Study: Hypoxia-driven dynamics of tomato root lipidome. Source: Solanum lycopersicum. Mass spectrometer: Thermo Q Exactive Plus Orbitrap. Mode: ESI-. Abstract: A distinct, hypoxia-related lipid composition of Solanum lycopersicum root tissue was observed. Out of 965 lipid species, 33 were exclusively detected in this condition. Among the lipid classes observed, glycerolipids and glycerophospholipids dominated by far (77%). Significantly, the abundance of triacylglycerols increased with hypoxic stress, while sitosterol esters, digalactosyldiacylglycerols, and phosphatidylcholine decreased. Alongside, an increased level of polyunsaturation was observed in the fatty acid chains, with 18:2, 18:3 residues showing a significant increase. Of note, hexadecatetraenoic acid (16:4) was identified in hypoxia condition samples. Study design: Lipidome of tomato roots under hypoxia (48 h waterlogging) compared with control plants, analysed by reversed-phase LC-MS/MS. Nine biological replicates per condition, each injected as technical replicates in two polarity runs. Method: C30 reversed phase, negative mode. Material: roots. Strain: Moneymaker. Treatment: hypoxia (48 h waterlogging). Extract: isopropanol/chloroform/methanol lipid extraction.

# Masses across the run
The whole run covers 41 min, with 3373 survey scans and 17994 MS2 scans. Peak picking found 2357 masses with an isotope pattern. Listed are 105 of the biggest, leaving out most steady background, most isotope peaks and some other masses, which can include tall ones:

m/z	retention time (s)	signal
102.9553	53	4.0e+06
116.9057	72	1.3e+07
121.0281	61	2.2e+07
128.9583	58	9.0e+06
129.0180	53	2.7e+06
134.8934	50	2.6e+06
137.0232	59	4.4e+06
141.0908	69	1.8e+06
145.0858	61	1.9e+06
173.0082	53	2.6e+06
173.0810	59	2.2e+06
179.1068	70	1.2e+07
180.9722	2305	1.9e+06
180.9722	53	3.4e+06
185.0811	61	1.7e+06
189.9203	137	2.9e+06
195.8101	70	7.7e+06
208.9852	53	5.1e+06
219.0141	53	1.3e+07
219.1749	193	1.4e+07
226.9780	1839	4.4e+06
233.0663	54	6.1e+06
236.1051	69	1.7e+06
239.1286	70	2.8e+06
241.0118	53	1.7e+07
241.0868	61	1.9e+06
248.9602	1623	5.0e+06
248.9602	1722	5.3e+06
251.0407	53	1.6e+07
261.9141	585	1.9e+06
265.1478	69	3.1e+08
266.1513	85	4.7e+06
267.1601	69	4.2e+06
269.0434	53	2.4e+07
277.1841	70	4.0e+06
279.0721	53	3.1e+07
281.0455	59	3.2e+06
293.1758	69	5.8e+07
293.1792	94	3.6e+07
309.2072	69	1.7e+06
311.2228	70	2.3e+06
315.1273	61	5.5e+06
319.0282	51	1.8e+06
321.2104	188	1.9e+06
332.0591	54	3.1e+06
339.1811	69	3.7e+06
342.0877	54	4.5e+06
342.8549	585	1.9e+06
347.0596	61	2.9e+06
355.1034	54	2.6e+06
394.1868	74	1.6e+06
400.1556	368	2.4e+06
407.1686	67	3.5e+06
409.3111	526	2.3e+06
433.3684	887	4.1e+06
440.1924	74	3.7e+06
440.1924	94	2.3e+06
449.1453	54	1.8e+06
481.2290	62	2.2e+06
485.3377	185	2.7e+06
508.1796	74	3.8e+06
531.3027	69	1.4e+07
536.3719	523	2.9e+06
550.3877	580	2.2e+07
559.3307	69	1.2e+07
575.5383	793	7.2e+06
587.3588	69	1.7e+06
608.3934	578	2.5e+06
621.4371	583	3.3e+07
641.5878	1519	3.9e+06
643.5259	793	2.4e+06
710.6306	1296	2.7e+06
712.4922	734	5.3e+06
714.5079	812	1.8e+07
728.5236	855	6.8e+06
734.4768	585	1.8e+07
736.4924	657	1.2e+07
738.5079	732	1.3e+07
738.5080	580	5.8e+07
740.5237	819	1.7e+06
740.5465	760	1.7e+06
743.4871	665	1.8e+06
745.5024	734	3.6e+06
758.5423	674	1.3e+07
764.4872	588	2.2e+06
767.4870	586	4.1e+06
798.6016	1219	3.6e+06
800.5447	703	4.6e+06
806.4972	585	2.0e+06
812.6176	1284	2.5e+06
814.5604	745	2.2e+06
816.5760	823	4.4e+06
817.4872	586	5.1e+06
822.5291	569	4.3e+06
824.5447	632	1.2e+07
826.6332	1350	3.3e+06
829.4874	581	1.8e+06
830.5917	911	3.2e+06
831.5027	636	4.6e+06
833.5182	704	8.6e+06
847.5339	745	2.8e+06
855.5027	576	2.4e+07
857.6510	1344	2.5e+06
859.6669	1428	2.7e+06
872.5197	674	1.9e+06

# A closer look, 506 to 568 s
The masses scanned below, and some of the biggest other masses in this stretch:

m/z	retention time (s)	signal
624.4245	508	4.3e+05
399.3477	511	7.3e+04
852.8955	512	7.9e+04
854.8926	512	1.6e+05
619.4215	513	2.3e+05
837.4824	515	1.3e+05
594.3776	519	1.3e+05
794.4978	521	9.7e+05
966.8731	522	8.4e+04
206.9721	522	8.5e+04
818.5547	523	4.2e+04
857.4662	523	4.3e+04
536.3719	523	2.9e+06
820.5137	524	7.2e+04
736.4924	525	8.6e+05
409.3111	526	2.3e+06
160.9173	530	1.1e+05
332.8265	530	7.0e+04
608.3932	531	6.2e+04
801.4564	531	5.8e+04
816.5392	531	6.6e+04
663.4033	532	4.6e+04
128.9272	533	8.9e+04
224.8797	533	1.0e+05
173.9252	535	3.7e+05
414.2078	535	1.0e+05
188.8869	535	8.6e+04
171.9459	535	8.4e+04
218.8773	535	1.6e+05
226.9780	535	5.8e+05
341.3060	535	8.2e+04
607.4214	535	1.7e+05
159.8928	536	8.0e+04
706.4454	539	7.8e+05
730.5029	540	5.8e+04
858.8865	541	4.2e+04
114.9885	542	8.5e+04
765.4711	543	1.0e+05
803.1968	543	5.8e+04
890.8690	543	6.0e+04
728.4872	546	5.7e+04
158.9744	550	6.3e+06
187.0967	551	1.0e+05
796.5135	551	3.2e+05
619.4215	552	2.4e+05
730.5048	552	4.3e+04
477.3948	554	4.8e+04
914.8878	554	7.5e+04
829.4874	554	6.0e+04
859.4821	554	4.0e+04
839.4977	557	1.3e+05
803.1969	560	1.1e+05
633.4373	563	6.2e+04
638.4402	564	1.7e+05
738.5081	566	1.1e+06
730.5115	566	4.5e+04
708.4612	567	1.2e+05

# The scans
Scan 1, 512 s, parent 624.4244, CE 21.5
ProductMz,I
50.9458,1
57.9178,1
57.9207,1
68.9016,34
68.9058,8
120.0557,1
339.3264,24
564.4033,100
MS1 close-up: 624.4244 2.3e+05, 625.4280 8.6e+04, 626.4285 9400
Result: Lipid: LPC 22:0 (C30H62NO7P, [M+HCOO]-).
Peak formulas, by exact mass:
564.4033: C29H59NO7P- (loss of C2H4O2)
339.3264: C22H43O2-

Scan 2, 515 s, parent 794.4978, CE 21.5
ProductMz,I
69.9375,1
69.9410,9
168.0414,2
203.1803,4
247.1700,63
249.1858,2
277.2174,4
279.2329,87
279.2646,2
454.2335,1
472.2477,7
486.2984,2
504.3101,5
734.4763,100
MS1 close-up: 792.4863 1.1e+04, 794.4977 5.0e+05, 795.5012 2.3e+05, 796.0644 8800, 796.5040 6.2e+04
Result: Level 3: PC 16:4_18:2 | C42H72NO8P | [M+HCOO]-.
Peak formulas, by exact mass:
734.4763: C41H69NO8P- (loss of C2H4O2)
504.3101: C25H47NO7P-
472.2477: C23H39NO7P-
279.2329: C18H31O2-
247.1700: C16H23O2-
203.1803: C15H23-

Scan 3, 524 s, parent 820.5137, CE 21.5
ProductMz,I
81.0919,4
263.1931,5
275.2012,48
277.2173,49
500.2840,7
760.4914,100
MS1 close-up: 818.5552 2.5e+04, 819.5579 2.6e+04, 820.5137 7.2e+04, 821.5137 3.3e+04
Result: Lipid: PC 18:3_18:4 (C44H74NO8P, [M+HCOO]-).
Peak formulas, by exact mass:
760.4914: C43H71NO8P- (loss of C2H4O2)
277.2173: C18H29O2-
275.2012: C18H27O2-

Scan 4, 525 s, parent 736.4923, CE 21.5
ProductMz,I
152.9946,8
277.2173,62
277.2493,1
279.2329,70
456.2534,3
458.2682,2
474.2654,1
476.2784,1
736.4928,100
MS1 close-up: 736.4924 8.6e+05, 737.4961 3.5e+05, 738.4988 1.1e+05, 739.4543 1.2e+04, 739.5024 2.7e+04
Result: Ion C41H71NO8P-, likely [M-H]- of C41H72NO8P; structure open. (p = 1.00). Likely class: Glycerophospholipids.
Peak formulas, by exact mass:
736.4928: C41H71NO8P- precursor
279.2329: C18H31O2-
277.2173: C18H29O2-

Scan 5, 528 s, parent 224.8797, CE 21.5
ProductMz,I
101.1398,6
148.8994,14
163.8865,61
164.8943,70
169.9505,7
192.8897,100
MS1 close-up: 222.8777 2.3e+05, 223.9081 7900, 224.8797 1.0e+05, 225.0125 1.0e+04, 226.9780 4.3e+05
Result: Likely inorganic or metal-containing ion. (p = 0.80)

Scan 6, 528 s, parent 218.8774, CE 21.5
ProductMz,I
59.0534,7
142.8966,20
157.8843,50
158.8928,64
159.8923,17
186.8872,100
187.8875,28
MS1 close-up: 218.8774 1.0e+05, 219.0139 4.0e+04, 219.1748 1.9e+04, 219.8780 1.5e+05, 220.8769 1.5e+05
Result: Likely inorganic or metal-containing ion. (p = 0.80)

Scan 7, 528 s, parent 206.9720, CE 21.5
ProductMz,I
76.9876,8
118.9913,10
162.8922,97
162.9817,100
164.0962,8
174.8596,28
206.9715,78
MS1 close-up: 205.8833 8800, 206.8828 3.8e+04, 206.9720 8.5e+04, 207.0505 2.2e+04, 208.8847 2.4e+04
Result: Likely inorganic or metal-containing ion. (p = 0.80)

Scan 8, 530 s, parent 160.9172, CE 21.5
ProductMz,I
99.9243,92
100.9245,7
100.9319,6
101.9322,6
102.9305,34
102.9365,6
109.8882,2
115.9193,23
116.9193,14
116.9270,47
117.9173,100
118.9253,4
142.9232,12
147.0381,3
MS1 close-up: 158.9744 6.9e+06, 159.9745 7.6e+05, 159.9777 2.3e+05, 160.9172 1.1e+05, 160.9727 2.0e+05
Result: Likely inorganic or metal-containing ion. (p = 0.80) The spectrum may be mixed.

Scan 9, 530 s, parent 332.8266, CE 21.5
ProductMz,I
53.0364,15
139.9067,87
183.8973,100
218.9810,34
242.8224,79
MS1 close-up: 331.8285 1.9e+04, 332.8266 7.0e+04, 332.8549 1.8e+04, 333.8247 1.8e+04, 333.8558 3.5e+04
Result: Likely inorganic or metal-containing ion. (p = 0.80)

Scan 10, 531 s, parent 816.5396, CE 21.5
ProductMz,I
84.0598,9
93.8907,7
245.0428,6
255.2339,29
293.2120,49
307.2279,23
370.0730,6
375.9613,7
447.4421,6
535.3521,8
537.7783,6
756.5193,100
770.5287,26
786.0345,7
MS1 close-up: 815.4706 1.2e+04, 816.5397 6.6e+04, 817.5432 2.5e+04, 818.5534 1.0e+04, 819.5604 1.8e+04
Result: Ion C43H79NO11P-, likely [M+HCOO]- of C42H78NO9P; structure open. (p = 0.94). Likely class: Glycerophospholipids.
Peak formulas, by exact mass:
756.5193: C41H75NO9P- (loss of C2H4O2)
307.2279: C19H31O3-
293.2120: C18H29O3-
245.0428: C6H14O8P-

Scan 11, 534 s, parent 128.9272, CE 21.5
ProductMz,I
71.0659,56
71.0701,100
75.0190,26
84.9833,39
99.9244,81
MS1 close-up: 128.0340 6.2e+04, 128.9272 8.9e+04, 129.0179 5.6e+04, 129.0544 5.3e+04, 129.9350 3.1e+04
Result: Likely inorganic or metal-containing ion. A better scan would help confirm this. (p = 0.78) The spectrum may be mixed.

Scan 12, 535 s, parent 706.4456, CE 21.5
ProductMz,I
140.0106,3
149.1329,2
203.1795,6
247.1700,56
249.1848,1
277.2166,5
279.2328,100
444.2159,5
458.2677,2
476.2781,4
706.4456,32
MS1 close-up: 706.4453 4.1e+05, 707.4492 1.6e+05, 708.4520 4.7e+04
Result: Lipid: PE 16:4_18:2 (C39H66NO8P, [M-H]-).
Peak formulas, by exact mass:
706.4456: C39H65NO8P- precursor
476.2781: C23H43NO7P-
444.2159: C21H35NO7P-
279.2328: C18H31O2-
277.2166: C18H29O2-
247.1700: C16H23O2-
203.1795: C15H23-

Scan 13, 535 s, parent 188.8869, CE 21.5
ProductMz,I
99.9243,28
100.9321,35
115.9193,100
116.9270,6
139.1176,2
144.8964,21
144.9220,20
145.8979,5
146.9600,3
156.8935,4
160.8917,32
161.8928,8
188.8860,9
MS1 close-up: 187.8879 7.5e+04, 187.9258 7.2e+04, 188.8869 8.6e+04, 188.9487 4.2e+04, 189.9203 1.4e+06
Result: Likely inorganic or metal-containing ion. (p = 0.80)

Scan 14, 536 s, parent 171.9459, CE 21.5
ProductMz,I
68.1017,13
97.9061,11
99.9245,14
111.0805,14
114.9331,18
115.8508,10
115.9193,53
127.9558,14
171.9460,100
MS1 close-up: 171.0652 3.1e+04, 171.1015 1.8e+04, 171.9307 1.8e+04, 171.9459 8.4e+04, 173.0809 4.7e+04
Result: Likely inorganic or metal-containing ion. (p = 0.80)

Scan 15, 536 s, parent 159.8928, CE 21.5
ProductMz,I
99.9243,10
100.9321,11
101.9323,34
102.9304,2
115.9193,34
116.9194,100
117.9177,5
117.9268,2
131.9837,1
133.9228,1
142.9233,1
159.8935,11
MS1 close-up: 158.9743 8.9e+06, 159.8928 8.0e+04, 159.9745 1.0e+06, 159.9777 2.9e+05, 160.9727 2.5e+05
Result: Likely inorganic or metal-containing ion. (p = 0.80) The spectrum may be mixed.

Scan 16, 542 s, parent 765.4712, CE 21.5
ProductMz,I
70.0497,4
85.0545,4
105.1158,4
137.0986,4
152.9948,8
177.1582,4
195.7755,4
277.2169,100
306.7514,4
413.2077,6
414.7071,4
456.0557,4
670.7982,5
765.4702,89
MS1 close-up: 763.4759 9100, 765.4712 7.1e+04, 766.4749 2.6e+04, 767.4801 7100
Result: PG 18:3_18:3, C42H71O10P, [M-H]-; phosphatidylglycerol (or its isomer BMP) by its class-specific fragments.
Peak formulas, by exact mass:
765.4702: C42H70O10P- precursor
277.2169: C18H29O2-
152.9948: C3H6O5P-

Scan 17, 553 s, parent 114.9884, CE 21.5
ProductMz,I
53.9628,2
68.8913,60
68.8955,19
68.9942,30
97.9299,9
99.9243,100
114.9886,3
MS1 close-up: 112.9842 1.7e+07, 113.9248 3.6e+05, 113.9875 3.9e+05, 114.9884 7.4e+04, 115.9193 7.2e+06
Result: Likely inorganic or metal-containing ion. (p = 0.65) The spectrum may be mixed.

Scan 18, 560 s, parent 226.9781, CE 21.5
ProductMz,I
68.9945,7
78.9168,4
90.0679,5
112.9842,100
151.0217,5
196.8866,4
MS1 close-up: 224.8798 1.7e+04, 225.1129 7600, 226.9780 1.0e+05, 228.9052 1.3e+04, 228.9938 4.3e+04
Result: Likely inorganic or metal-containing ion. (p = 0.65)

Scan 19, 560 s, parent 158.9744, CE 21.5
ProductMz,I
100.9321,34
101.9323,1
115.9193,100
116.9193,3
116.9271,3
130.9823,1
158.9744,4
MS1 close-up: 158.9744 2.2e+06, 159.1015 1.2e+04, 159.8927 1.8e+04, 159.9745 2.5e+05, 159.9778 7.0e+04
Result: Likely inorganic or metal-containing ion. (p = 0.80)

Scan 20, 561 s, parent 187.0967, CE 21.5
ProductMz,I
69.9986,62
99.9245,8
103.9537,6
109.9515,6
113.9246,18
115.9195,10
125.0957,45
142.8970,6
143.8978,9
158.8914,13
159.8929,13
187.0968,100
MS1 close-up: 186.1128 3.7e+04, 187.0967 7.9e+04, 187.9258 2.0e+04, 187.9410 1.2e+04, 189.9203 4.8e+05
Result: Likely inorganic or metal-containing ion. A better scan would help confirm this. (p = 0.78)

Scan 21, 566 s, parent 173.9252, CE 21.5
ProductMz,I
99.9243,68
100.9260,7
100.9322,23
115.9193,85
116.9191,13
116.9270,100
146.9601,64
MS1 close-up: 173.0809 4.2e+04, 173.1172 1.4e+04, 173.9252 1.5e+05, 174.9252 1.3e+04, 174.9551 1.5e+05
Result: Likely inorganic or metal-containing ion. (p = 0.80)

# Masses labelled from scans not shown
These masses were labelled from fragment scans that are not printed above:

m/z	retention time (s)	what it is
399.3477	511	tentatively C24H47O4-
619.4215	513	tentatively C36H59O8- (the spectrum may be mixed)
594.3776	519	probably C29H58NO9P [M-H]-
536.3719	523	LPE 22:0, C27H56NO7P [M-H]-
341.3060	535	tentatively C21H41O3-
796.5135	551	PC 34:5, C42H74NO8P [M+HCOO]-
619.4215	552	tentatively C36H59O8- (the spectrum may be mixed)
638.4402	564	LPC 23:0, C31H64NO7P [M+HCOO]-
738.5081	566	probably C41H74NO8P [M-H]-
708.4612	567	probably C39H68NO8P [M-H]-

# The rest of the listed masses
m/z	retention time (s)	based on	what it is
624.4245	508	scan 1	LPC 22:0, C30H62NO7P [M+HCOO]-
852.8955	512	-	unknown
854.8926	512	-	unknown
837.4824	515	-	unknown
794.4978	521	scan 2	PC 16:4_18:2, C42H72NO8P [M+HCOO]-
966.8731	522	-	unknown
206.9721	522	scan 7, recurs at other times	probably an inorganic or metal-containing ion (perhaps background, or a peak's tail)
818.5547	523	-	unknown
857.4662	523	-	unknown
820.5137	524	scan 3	PC 18:3_18:4, C44H74NO8P [M+HCOO]-
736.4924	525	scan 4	probably C41H72NO8P [M-H]-
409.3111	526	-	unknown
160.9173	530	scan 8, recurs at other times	probably an inorganic or metal-containing ion (perhaps background, or a peak's tail)
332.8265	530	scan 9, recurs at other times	probably an inorganic or metal-containing ion (perhaps background, or a peak's tail)
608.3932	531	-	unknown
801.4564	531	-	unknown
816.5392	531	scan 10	probably C42H78NO9P [M+HCOO]-
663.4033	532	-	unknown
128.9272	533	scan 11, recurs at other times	probably an inorganic or metal-containing ion (perhaps background, or a peak's tail)
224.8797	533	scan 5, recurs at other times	probably an inorganic or metal-containing ion (perhaps background, or a peak's tail)
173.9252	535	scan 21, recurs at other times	probably an inorganic or metal-containing ion (perhaps background, or a peak's tail)
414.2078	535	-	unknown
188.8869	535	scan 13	probably an inorganic or metal-containing ion
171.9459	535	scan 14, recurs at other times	probably an inorganic or metal-containing ion (perhaps background, or a peak's tail)
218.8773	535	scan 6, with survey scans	probably an isotope peak of 216.8790
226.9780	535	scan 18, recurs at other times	probably an inorganic or metal-containing ion (perhaps background, or a peak's tail)
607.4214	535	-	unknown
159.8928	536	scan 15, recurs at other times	probably an inorganic or metal-containing ion (perhaps background, or a peak's tail)
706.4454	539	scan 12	PE 16:4_18:2, C39H66NO8P [M-H]-
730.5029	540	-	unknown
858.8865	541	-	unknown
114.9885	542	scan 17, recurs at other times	probably an inorganic or metal-containing ion (perhaps background, or a peak's tail)
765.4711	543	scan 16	PG 18:3_18:3 or its isomer BMP, C42H71O10P [M-H]-
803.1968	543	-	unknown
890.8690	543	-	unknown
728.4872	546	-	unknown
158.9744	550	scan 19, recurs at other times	probably an inorganic or metal-containing ion (perhaps background, or a peak's tail)
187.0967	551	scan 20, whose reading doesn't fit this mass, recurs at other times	unknown (perhaps background, or a peak's tail)
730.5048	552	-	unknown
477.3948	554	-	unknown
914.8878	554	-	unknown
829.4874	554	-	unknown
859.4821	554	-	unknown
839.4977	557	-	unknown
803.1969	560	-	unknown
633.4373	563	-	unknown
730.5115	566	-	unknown